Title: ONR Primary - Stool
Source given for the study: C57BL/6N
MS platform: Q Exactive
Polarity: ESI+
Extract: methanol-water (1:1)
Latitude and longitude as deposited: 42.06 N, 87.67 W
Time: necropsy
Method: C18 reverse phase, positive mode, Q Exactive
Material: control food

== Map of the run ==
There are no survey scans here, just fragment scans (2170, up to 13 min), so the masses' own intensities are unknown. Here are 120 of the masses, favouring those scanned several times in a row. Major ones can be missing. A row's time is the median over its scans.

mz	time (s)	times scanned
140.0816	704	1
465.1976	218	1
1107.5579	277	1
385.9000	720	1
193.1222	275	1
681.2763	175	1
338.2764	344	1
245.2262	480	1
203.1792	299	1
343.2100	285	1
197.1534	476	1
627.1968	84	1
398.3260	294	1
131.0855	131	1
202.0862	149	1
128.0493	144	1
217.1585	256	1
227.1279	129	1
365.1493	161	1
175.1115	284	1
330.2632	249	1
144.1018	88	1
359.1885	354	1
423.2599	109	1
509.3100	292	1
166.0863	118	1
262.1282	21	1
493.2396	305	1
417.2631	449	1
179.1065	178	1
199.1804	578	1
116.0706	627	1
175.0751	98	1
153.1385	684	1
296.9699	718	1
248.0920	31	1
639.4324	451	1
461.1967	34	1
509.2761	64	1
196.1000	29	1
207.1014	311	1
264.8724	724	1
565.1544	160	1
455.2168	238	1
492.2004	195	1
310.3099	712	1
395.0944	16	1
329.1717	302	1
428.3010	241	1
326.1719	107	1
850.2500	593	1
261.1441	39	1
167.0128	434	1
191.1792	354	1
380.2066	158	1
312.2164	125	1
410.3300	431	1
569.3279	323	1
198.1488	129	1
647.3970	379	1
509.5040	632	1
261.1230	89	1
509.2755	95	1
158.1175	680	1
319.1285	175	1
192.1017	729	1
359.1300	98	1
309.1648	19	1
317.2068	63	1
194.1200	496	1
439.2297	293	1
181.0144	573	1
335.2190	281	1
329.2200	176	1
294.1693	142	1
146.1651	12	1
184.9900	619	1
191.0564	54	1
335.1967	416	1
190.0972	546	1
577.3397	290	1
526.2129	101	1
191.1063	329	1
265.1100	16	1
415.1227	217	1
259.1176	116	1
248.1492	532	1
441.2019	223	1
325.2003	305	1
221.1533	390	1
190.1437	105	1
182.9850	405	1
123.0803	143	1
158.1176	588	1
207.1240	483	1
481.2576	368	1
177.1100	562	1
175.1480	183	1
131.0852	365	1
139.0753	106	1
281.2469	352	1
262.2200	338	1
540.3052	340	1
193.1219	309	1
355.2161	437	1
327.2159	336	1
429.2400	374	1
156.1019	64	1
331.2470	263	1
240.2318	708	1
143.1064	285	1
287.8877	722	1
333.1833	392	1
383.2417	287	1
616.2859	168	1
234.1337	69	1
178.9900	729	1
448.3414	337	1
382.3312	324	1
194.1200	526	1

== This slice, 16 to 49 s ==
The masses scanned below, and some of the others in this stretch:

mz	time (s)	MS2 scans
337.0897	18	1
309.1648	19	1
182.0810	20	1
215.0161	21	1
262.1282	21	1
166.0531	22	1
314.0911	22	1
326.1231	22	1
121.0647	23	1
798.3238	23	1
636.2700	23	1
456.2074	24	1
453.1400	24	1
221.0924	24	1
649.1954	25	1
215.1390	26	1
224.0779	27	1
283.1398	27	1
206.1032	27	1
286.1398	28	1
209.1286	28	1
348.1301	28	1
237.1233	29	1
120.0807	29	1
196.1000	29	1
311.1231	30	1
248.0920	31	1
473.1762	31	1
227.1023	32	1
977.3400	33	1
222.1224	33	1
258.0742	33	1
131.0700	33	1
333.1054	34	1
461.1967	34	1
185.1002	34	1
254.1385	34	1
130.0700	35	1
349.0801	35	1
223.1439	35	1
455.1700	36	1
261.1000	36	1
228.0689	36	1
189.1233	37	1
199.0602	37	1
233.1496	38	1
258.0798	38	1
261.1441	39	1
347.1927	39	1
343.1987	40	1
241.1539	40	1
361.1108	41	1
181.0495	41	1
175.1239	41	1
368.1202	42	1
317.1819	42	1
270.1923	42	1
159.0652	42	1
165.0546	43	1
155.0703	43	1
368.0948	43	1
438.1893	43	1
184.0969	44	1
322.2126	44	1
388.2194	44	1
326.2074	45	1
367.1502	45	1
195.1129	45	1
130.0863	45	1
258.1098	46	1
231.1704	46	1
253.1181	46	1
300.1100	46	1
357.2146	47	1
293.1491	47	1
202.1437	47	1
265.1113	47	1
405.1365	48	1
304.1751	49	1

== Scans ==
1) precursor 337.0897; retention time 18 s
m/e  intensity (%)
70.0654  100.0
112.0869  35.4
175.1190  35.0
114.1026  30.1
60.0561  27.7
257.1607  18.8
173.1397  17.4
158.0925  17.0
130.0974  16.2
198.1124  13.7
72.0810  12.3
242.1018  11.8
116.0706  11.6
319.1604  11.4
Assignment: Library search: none. No formula scored well. By mass alone: 173.1397 C7H17N4O+, 158.0925 C6H12N3O2+, 130.0974 C5H12N3O+, 116.0706 C5H10NO2+, 114.1026 C5H12N3+, 112.0869 C5H10N3+, 72.0810 C4H10N+, 70.0654 C4H8N+. Commonly read as 70.0654 (proline immonium), though other structures fit.

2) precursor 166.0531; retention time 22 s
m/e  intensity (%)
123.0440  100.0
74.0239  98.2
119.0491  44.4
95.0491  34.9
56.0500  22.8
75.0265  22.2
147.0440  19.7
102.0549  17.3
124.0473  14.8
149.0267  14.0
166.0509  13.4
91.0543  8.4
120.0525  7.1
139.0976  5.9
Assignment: [M+H]+ of C5H11NO3S, probably Methionine sulfoxide, C[S+]([O-])CCC(N)C(=O)O.

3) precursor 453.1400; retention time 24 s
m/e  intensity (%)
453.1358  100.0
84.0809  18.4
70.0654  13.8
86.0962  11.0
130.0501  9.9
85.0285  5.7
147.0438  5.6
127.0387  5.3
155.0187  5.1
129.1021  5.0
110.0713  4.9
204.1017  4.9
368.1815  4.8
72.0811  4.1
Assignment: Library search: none. Tentative formulas, best first: C22H21N4O7+ 0.30. By mass alone: 130.0501 C5H8NO3+, 129.1021 C6H13N2O+, 127.0387 C6H7O3+, 110.0713 C5H8N3+, 86.0962 C5H12N+, 85.0285 C4H5O2+, 84.0809 C5H10N+, 72.0811 C4H10N+, 70.0654 C4H8N+. Commonly read as 110.0713 (histidine immonium), 86.0962 (leucine or isoleucine immonium), 84.0809 (lysine or pipecolate immonium), though other structures fit.

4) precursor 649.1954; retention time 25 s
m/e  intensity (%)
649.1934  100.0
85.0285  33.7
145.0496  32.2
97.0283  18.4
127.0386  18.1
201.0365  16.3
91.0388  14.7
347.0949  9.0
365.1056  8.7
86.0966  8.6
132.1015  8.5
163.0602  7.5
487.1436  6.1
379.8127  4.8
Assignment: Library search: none. Tentative formulas, best first: C32H33N4O9S+ 0.10. Losses from the precursor: C6H10O5 to 487.1436. By mass alone: 163.0602 C6H11O5+, 145.0496 C6H9O4+, 132.1015 C6H14NO2+, 127.0386 C6H7O3+, 97.0283 C5H5O2+, 91.0388 C3H7O3+, 86.0966 C5H12N+, 85.0285 C4H5O2+. Commonly read as 163.0602 (hexose oxonium), 86.0966 (leucine or isoleucine immonium), though other structures fit.

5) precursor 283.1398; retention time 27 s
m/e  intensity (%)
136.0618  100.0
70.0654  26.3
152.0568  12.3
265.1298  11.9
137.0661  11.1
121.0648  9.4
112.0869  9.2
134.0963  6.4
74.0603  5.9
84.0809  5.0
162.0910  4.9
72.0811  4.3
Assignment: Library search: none. No formula scored well. Losses from the precursor: H2O to 265.1298. By mass alone: 136.0618 C5H6N5+, 134.0963 C9H12N+, 121.0648 C8H9O+, 112.0869 C5H10N3+, 84.0809 C5H10N+, 74.0603 C3H8NO+, 70.0654 C4H8N+. Commonly read as 136.0618 (protonated adenine), 70.0654 (proline immonium), though other structures fit.

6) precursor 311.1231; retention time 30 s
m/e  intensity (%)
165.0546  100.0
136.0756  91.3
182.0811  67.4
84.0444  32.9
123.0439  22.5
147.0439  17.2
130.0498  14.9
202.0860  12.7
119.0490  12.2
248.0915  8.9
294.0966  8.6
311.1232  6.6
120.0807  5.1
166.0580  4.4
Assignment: Glutamyltyrosine, C14H18N2O6, [M+H]+, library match (level 2). SMILES NC(CCC(O)=NC(Cc1ccc(O)cc1)C(=O)O)C(=O)O.
Peak assignments: 311.1232 C14H19N2O6+ (precursor) | 294.0966 C14H16NO6+ loss of NH3 | 248.0915 C13H14NO4+ loss of CH5NO2 | 202.0860 C12H12NO2+ | 182.0811 C9H12NO3+ | 165.0546 C9H9O3+ (*C(Cc1ccc(O)cc1)C(=O)O) | 147.0439 C9H7O2+ | 136.0756 C8H10NO+ tyrosine immonium | 130.0498 C5H8NO3+ | 123.0439 C7H7O2+ | 119.0490 C8H7O+ | 84.0444 C4H6NO+

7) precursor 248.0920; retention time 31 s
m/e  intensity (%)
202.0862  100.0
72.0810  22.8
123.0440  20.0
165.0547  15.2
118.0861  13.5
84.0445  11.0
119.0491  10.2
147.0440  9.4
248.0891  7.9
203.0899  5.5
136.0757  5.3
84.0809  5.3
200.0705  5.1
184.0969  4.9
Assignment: C13H14NO4+; most likely C13H13NO4 as [M+H]+. No structure assigned. (p = 0.82).
Possible structures for C13H13NO4 [M+H]+ (probability): 2-(but-2-ynoylamino)-3-(4-hydroxyphenyl)propanoic acid, CC#CC(=O)NC(Cc1ccc(O)cc1)C(=O)O, p=0.26 | other, p=0.74
Peak assignments: 248.0891 C13H14NO4+ (precursor) | 202.0862 C12H12NO2+ loss of CH2O2 | 200.0705 C12H10NO2+ loss of CH4O2 | 165.0547 C9H9O3+ loss of C4H5NO | 147.0440 C9H7O2+ | 136.0757 C8H10NO+ | 123.0440 C7H7O2+ | 119.0491 C8H7O+ | 84.0809 C5H10N+ | 84.0445 C4H6NO+

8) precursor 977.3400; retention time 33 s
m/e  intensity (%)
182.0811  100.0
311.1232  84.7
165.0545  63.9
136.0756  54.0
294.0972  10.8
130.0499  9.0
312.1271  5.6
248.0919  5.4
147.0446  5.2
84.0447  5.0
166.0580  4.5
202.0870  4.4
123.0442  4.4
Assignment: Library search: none. No formula scored well. By mass alone: 136.0756 C8H10NO+, 130.0499 C5H8NO3+, 84.0447 C4H6NO+. Commonly read as 136.0756 (tyrosine immonium), though other structures fit.

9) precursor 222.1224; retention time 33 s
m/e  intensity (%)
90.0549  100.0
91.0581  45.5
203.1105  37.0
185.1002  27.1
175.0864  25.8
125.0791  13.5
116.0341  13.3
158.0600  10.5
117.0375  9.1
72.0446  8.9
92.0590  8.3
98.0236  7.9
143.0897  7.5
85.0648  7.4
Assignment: C11H16N3O2+; most likely C11H15N3O2 as [M+H]+. No structure assigned.

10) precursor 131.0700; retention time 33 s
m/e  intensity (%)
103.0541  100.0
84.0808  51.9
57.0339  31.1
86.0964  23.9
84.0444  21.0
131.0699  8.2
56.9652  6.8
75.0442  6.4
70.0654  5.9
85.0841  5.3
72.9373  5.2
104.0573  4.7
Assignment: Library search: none. No formula scored well. By mass alone: 84.0444 C4H6NO+, 75.0442 C3H7O2+, 70.0654 C4H8N+, 57.0339 C3H5O+. Commonly read as 84.0444 (glutamate or glutamine fragment), though other structures fit.

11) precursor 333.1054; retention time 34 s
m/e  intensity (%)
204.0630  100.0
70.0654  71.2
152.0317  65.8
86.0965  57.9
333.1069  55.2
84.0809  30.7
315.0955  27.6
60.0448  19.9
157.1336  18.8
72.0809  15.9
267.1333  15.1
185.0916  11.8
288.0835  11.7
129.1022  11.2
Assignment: Elutes with scan 6, and together they fit one molecule, C14H18N2O6, as [M+H]+ there and [M+Na]+ here. Likely Glutamyltyrosine, NC(CCC(=O)NC(Cc1ccc(O)cc1)C(=O)O)C(=O)O or a close isomer (C14H18N2O6, [M+Na]+). (p = 0.77).
Possible structures for C14H18N2O6 [M+Na]+ (probability): Glutamyltyrosine, NC(CCC(=O)NC(Cc1ccc(O)cc1)C(=O)O)C(=O)O, p=0.21 | alpha-Glutamyl-Tyrosine, NC(CCC(=O)O)C(=O)NC(Cc1ccc(O)cc1)C(=O)O, p=0.07 | other, p=0.72
Peak assignments: 333.1069 C14H18N2NaO6+ (precursor) | 315.0955 C14H16N2NaO5+ loss of H2O | 288.0835 C13H15NNaO5+ loss of CH3NO | 204.0630 C9H11NNaO3+ | 185.0916 C8H13N2O3+ | 152.0317 C5H7NNaO3+ | 129.1022 C6H13N2O+ | 86.0965 C5H12N+ | 84.0809 C5H10N+ | 72.0809 C4H10N+ | 70.0654 C4H8N+ | 60.0448 C2H6NO+

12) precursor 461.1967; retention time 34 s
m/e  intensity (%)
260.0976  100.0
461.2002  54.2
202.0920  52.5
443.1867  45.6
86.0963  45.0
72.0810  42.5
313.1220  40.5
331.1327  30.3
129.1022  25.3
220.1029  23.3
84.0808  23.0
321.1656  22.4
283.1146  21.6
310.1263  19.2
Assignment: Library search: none. No formula scored well. Losses from the precursor: H2O to 443.1867. By mass alone: 129.1022 C6H13N2O+, 86.0963 C5H12N+, 84.0808 C5H10N+, 72.0810 C4H10N+. Commonly read as 86.0963 (leucine or isoleucine immonium), 84.0808 (lysine or pipecolate immonium), though other structures fit.

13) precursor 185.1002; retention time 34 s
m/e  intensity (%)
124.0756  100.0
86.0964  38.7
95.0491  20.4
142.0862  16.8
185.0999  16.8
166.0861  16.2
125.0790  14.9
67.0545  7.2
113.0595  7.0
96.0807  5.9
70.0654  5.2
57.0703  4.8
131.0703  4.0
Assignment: Composition C9H14NO3+; not identified further. The selected precursor is its M+1 isotope peak. (p = 0.97)

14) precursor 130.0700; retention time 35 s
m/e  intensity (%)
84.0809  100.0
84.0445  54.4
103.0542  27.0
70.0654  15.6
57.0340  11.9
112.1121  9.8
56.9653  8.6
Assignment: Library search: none. No formula scored well. By mass alone: 84.0809 C5H10N+, 70.0654 C4H8N+. Commonly read as 84.0809 (lysine or pipecolate immonium), 70.0654 (proline immonium), though other structures fit.

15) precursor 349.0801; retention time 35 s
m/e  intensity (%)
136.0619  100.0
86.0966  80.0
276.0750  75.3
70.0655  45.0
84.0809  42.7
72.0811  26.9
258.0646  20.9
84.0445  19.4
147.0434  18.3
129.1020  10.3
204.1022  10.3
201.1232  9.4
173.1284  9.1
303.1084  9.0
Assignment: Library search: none. No formula scored well. By mass alone: 173.1284 C8H17N2O2+, 136.0619 C5H6N5+, 129.1020 C6H13N2O+, 86.0966 C5H12N+, 84.0809 C5H10N+, 84.0445 C4H6NO+, 72.0811 C4H10N+, 70.0655 C4H8N+. Commonly read as 136.0619 (protonated adenine), 86.0966 (leucine or isoleucine immonium), 84.0809 (lysine or pipecolate immonium), though other structures fit.

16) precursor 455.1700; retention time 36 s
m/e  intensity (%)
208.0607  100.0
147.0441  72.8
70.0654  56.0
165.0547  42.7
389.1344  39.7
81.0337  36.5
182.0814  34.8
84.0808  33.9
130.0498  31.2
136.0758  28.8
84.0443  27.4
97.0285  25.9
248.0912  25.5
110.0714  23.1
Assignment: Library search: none. Tentative formulas, best first: C18H27N6O6S+ 0.11. By mass alone: 136.0758 C8H10NO+, 130.0498 C5H8NO3+, 110.0714 C5H8N3+, 97.0285 C5H5O2+, 84.0808 C5H10N+, 84.0443 C4H6NO+, 81.0337 C5H5O+, 70.0654 C4H8N+. Commonly read as 136.0758 (tyrosine immonium), 110.0714 (histidine immonium), 84.0808 (lysine or pipecolate immonium), though other structures fit.

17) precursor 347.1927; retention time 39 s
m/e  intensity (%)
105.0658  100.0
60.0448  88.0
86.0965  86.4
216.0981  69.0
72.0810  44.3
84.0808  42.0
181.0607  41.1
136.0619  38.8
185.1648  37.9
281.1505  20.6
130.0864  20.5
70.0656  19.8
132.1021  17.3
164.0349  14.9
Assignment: [M+H]+ of C14H26N4O6; a weak lead is Ser-Gln-Ile, CCC(C)C(NC(=O)C(CCC(N)=O)NC(=O)C(N)CO)C(=O)O or something close to it. (p = 0.52). Likely class: Carboxylic acids and derivatives.
Possible structures for C14H26N4O6 [M+H]+ (probability): Ser-Gln-Ile, CCC(C)C(NC(=O)C(CCC(N)=O)NC(=O)C(N)CO)C(=O)O, p=0.13 | Ser-Gln-Leu, CC(C)CC(NC(=O)C(CCC(N)=O)NC(=O)C(N)CO)C(=O)O, p=0.10 | other, p=0.77
Peak assignments: 216.0981 C8H14N3O4+ | 185.1648 C10H21N2O+ | 181.0607 C8H9N2O3+ | 164.0349 C8H6NO3+ | 132.1021 C6H14NO2+ | 130.0864 C6H12NO2+ | 105.0658 C3H9N2O2+ | 86.0965 C5H12N+ | 84.0808 C5H10N+ | 72.0810 C4H10N+ | 70.0656 C4H8N+ | 60.0448 C2H6NO+

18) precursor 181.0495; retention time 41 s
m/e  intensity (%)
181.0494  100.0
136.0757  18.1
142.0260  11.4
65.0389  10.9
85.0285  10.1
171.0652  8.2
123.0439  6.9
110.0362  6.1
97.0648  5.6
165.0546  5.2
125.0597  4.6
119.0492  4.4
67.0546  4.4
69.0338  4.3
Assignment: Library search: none. No formula scored well. By mass alone: 125.0597 C7H9O2+, 123.0439 C7H7O2+, 85.0285 C4H5O2+, 69.0338 C4H5O+, 67.0546 C5H7+, 65.0389 C5H5+.

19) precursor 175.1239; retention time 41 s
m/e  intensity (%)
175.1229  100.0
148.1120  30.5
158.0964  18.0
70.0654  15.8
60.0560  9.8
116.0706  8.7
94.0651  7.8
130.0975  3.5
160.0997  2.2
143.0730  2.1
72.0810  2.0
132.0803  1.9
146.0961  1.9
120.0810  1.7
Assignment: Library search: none. No formula scored well. Losses from the precursor: NH3 to 158.0964, HCN to 148.1120. By mass alone: 158.0964 C11H12N+, 148.1120 C10H14N+, 146.0961 C10H12N+, 132.0803 C9H10N+, 120.0810 C8H10N+, 94.0651 C6H8N+, 70.0654 C4H8N+. Commonly read as 70.0654 (proline immonium), though other structures fit.

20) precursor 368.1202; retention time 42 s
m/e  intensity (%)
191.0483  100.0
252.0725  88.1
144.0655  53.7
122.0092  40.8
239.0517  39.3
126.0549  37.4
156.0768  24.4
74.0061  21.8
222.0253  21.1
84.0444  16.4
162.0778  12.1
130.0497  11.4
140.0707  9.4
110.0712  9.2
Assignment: C14H18N5O7+; most likely C14H17N5O7 as [M+H]+. No structure assigned. (p = 0.99). Likely class: Purine nucleosides.
Possible structures for C14H17N5O7 [M+H]+ (probability): O=C(O)CC(Nc1ncnc2c1ncn2C1CC(O)C(CO)O1)C(=O)O (in silico), p=0.20 | other, p=0.80
Peak assignments: 252.0725 C9H10N5O4+ | 222.0253 C7H4N5O4+ | 162.0778 C7H8N5+ | 156.0768 C6H10N3O2+ | 144.0655 C6H10NO3+ | 140.0707 C7H10NO2+ | 130.0497 C5H8NO3+ | 126.0549 C6H8NO2+ | 110.0712 C5H8N3+ | 84.0444 C4H6NO+

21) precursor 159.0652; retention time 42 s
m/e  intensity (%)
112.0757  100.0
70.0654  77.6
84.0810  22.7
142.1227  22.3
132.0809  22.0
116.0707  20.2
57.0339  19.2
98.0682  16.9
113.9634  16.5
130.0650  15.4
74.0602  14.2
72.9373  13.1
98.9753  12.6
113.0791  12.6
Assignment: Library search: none. No formula scored well. By mass alone: 57.0339 C3H5O+.

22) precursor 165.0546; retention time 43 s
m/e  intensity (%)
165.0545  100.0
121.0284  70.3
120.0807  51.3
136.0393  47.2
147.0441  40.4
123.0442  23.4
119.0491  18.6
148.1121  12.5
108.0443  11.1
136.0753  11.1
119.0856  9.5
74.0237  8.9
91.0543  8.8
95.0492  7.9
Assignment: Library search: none. No formula scored well. Losses from the precursor: H2O to 147.0441, C2H2O to 123.0442, CH2O2 to 119.0491, C2H2O3 to 91.0543. By mass alone: 123.0442 C7H7O2+, 108.0443 C6H6NO+, 95.0492 C6H7O+, 91.0543 C7H7+.

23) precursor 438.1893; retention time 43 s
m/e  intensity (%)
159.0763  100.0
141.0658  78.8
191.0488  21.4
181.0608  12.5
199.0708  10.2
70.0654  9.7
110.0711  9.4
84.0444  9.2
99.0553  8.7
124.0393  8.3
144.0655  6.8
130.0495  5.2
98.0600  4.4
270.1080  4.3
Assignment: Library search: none. No formula scored well. By mass alone: 159.0763 C6H11N2O3+, 144.0655 C6H10NO3+, 141.0658 C6H9N2O2+, 130.0495 C5H8NO3+, 124.0393 C6H6NO2+, 110.0711 C5H8N3+, 99.0553 C4H7N2O+, 84.0444 C4H6NO+, 70.0654 C4H8N+.

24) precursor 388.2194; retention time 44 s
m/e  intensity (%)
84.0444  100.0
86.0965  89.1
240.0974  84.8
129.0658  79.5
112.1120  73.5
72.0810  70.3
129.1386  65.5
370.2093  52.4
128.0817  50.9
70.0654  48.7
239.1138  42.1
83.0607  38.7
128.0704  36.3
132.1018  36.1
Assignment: [M+H]+ of C16H29N5O6; a weak lead is Gln-Gln-Leu, CC(C)CC(NC(=O)C(CCC(N)=O)NC(=O)C(N)CCC(N)=O)C(=O)O or something close to it. (p = 0.51).
Possible structures for C16H29N5O6 [M+H]+ (probability): Gln-Gln-Leu, CC(C)CC(NC(=O)C(CCC(N)=O)NC(=O)C(N)CCC(N)=O)C(=O)O, p=0.43 | Gln-Gln-Ile, CCC(C)C(NC(=O)C(CCC(N)=O)NC(=O)C(N)CCC(N)=O)C(=O)O, p=0.10 | other, p=0.47
Peak assignments: 370.2093 C16H28N5O5+ loss of H2O | 240.0974 C10H14N3O4+ | 239.1138 C10H15N4O3+ | 132.1018 C6H14NO2+ | 129.1386 C7H17N2+ | 129.0658 C5H9N2O2+ | 128.0817 C5H10N3O+ | 128.0704 C6H10NO2+ | 112.1120 C7H14N+ | 86.0965 C5H12N+ | 84.0444 C4H6NO+ | 83.0607 C4H7N2+ | 72.0810 C4H10N+ | 70.0654 C4H8N+

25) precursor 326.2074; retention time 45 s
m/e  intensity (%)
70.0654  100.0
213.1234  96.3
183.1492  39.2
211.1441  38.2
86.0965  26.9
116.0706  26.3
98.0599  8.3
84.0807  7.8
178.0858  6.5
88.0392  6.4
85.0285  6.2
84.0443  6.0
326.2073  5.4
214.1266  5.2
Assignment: [M+H]+ of C16H27N3O4; a weak lead is Ile-Pro-Pro, CCC(C)C(N)C(=O)N1CCCC1C(=O)N1CCCC1C(=O)O or something close to it. (p = 0.56). Likely class: Polypeptides.
Peak assignments: 326.2073 C16H28N3O4+ (precursor) | 213.1234 C10H17N2O3+ | 211.1441 C11H19N2O2+ | 183.1492 C10H19N2O+ | 178.0858 C10H12NO2+ | 116.0706 C5H10NO2+ | 98.0599 C5H8NO+ | 88.0392 C3H6NO2+ | 86.0965 C5H12N+ | 85.0285 C4H5O2+ | 84.0807 C5H10N+ | 84.0443 C4H6NO+ | 70.0654 C4H8N+

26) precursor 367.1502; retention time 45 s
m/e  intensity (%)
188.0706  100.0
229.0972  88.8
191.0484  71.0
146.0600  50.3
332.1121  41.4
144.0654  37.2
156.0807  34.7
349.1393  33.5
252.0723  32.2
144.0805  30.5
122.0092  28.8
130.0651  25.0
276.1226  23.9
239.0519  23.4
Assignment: Likely 1-beta-D-Glucopyranosyl-L-tryptophan, NC(Cc1cn(C2OC(CO)C(O)C(O)C2O)c2ccccc12)C(=O)O or a close isomer (C17H22N2O7, [M+H]+). (p = 0.82).
Peak assignments: 349.1393 C17H21N2O6+ loss of H2O | 332.1121 C17H18NO6+ loss of H2O + NH3 | 276.1226 C15H18NO4+ loss of C2H5NO3 | 229.0972 C13H13N2O2+ | 188.0706 C11H10NO2+ | 156.0807 C11H10N+ | 146.0600 C9H8NO+ | 144.0805 C10H10N+ | 144.0654 C6H10NO3+ | 130.0651 C9H8N+ | 122.0092 C2H4NO5+

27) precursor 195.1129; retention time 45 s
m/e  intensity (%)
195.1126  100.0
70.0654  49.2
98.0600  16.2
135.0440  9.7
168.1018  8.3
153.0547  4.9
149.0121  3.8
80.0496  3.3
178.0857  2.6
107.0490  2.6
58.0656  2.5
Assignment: [M+H]+ of C10H14N2O2; a weak lead is O=C1C2CCCN2C(=O)C2CCCN12 or something close to it. (p = 0.67).
Peak assignments: 195.1126 C10H15N2O2+ (precursor) | 178.0857 C10H12NO2+ loss of NH3 | 168.1018 C9H14NO2+ loss of HCN | 135.0440 C8H7O2+ loss of C2H8N2 | 107.0490 C7H7O+ loss of C3H8N2O | 98.0600 C5H8NO+ loss of C5H7NO | 80.0496 C5H6N+ | 70.0654 C4H8N+ | 58.0656 C3H8N+

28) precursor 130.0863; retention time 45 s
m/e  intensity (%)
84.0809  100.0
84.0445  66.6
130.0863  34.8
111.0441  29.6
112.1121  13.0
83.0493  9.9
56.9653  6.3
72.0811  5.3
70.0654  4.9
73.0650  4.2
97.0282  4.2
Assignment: C6H12NO2+; most likely C6H11NO2 as [M+H]+. No structure assigned. This scan alone may not settle the call. (p = 0.91).
Possible structures for C6H11NO2 [M+H]+ (probability): Pipecolic acid, O=C(O)C1CCCCN1, p=0.06 | 2-imino-3-methylpentanoic acid, CCC(C)C(=N)C(=O)O, p=0.05 | 2-iminohexanoic acid, CCCCC(=N)C(=O)O, p=0.04 | other, p=0.85
Peak assignments: 130.0863 C6H12NO2+ (precursor) | 84.0809 C5H10N+ loss of CH2O2 | 84.0445 C4H6NO+ loss of C2H6O | 83.0493 C5H7O+ loss of CH5NO | 73.0650 C4H9O+ loss of C2H3NO | 72.0811 C4H10N+ loss of C2H2O2 | 70.0654 C4H8N+ loss of C2H4O2

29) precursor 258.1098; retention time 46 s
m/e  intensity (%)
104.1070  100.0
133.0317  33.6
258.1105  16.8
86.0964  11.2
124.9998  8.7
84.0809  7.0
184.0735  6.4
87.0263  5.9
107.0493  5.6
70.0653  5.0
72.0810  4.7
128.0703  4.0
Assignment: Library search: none. No formula scored well. By mass alone: 107.0493 C7H7O+, 104.1070 C5H14NO+, 86.0964 C5H12N+, 84.0809 C5H10N+, 70.0653 C4H8N+. Commonly read as 104.1070 (choline), though other structures fit.

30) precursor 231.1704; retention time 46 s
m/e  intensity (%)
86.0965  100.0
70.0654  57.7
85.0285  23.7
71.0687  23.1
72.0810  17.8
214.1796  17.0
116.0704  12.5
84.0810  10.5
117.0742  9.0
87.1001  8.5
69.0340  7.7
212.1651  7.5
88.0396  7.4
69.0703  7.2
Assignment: [M+H]+ of C11H22N2O3; a weak lead is H-Ile-Val-OH, CCC(C)C(N)C(=O)NC(C(=O)O)C(C)C or something close to it. (p = 0.55).
Possible structures for C11H22N2O3 [M+H]+ (probability): H-Ile-Val-OH, CCC(C)C(N)C(=O)NC(C(=O)O)C(C)C, p=0.11 | Leucylvaline, CC(C)CC(N)C(=O)NC(C(=O)O)C(C)C, p=0.09 | other, p=0.80
Peak assignments: 116.0704 C5H10NO2+ | 88.0396 C3H6NO2+ | 86.0965 C5H12N+ | 85.0285 C4H5O2+ | 84.0810 C5H10N+ | 72.0810 C4H10N+ | 70.0654 C4H8N+ | 69.0703 C5H9+ | 69.0340 C4H5O+

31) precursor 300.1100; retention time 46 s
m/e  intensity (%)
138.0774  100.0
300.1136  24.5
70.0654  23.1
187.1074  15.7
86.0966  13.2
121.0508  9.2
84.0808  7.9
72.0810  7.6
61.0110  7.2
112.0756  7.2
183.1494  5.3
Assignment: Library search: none. No formula scored well. By mass alone: 138.0774 C5H8N5+, 121.0508 C5H5N4+, 112.0756 C6H10NO+, 86.0966 C5H12N+, 84.0808 C5H10N+, 72.0810 C4H10N+, 70.0654 C4H8N+. Commonly read as 70.0654 (proline immonium), though other structures fit.

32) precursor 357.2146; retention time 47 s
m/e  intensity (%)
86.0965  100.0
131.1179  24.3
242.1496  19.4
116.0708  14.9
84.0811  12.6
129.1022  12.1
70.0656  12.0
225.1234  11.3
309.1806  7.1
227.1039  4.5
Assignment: [M+H]+ of C16H28N4O5; a weak lead is Ile-Gln-Pro, CCC(C)C(N)C(=O)NC(CCC(N)=O)C(=O)N1CCCC1C(=O)O or something close to it. (p = 0.51). Likely class: Carboxylic acids and derivatives.
Peak assignments: 242.1496 C11H20N3O3+ | 225.1234 C11H17N2O3+ | 131.1179 C6H15N2O+ | 129.1022 C6H13N2O+ | 116.0708 C5H10NO2+ | 86.0965 C5H12N+ | 84.0811 C5H10N+ | 70.0656 C4H8N+

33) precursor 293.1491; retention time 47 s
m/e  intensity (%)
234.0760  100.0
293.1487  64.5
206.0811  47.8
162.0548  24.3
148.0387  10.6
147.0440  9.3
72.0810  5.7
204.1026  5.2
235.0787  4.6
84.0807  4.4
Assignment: Ion formula probably C15H21N2O4+. This scan alone may not settle the call. (p = 0.72).
Peak assignments: 293.1487 C15H21N2O4+ (precursor) | 234.0760 C12H12NO4+ loss of C3H9N | 206.0811 C11H12NO3+ loss of C4H9NO | 204.1026 C12H14NO2+ loss of C3H7NO2 | 162.0548 C9H8NO2+ | 148.0387 C8H6NO2+ | 147.0440 C9H7O2+ | 84.0807 C5H10N+ | 72.0810 C4H10N+

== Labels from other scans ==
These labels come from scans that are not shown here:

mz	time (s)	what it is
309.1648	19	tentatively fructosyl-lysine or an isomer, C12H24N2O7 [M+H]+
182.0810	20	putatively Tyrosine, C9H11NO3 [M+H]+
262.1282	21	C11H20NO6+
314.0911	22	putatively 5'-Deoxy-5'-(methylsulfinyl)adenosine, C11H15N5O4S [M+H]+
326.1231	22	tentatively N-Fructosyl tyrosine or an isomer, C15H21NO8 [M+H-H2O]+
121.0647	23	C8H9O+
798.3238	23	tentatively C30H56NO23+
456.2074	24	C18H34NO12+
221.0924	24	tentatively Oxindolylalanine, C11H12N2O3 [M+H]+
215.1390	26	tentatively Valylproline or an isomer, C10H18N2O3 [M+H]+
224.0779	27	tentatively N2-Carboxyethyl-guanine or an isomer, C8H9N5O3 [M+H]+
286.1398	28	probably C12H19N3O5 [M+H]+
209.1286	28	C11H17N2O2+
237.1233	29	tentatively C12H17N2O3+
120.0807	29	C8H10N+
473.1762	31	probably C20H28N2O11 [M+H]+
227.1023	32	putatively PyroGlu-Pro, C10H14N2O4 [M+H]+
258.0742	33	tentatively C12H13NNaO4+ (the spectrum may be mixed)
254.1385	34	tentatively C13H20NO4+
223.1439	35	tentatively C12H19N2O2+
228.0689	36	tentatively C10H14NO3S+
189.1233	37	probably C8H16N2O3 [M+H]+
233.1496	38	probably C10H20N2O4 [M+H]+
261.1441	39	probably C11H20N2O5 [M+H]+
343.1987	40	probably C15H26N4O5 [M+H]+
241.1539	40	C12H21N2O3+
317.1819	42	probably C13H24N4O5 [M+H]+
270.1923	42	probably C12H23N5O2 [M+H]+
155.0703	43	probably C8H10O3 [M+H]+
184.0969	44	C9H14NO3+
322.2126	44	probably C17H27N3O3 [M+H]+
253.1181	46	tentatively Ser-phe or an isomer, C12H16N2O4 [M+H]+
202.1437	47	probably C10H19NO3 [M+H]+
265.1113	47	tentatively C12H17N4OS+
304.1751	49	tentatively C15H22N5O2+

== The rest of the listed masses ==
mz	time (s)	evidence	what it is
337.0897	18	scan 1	unlabelled
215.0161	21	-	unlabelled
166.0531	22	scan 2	likely Methionine sulfoxide, C5H11NO3S [M+H]+
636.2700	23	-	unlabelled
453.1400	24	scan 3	unlabelled
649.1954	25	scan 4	unlabelled
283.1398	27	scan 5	unlabelled
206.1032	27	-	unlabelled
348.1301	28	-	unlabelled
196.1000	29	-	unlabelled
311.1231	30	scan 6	putatively Glutamyltyrosine, C14H18N2O6 [M+H]+
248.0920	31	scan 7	probably C13H13NO4 [M+H]+
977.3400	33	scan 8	unlabelled
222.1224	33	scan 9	probably C11H15N3O2 [M+H]+
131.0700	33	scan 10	unlabelled
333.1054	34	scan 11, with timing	probably [M+Na]+ of the molecule that gives 311.1231 (putatively Glutamyltyrosine)
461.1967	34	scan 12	unlabelled
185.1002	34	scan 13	perhaps an isotope peak of C9H14NO3+
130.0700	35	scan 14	unlabelled
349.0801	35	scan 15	unlabelled
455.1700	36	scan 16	unlabelled
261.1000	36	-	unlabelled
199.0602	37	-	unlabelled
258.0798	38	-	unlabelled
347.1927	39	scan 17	tentatively Ser-Gln-Ile or an isomer, C14H26N4O6 [M+H]+
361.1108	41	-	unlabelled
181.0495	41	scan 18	unlabelled
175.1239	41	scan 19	unlabelled
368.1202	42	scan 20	probably C14H17N5O7 [M+H]+
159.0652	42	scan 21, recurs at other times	unlabelled (perhaps background, or a peak's tail)
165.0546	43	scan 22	unlabelled
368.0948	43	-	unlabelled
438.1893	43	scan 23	unlabelled
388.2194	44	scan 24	tentatively Gln-Gln-Leu or an isomer, C16H29N5O6 [M+H]+
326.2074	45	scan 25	tentatively Ile-Pro-Pro or an isomer, C16H27N3O4 [M+H]+
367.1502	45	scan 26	likely 1-beta-D-Glucopyranosyl-L-tryptophan or an isomer, C17H22N2O7 [M+H]+
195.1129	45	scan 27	tentatively O=C1C2CCCN2C(=O)C2CCCN12 or an isomer, C10H14N2O2 [M+H]+
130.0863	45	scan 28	probably C6H11NO2 [M+H]+
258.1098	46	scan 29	unlabelled
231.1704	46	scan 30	tentatively H-Ile-Val-OH or an isomer, C11H22N2O3 [M+H]+
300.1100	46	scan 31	unlabelled
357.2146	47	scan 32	tentatively Ile-Gln-Pro or an isomer, C16H28N4O5 [M+H]+
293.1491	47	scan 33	tentatively C15H21N2O4+
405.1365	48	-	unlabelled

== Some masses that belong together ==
- At 30 s, 2 masses probably come from one molecule, putatively Glutamyltyrosine (C14H18N2O6): 311.1231 [M+H]+ and 333.1054 [M+Na]+.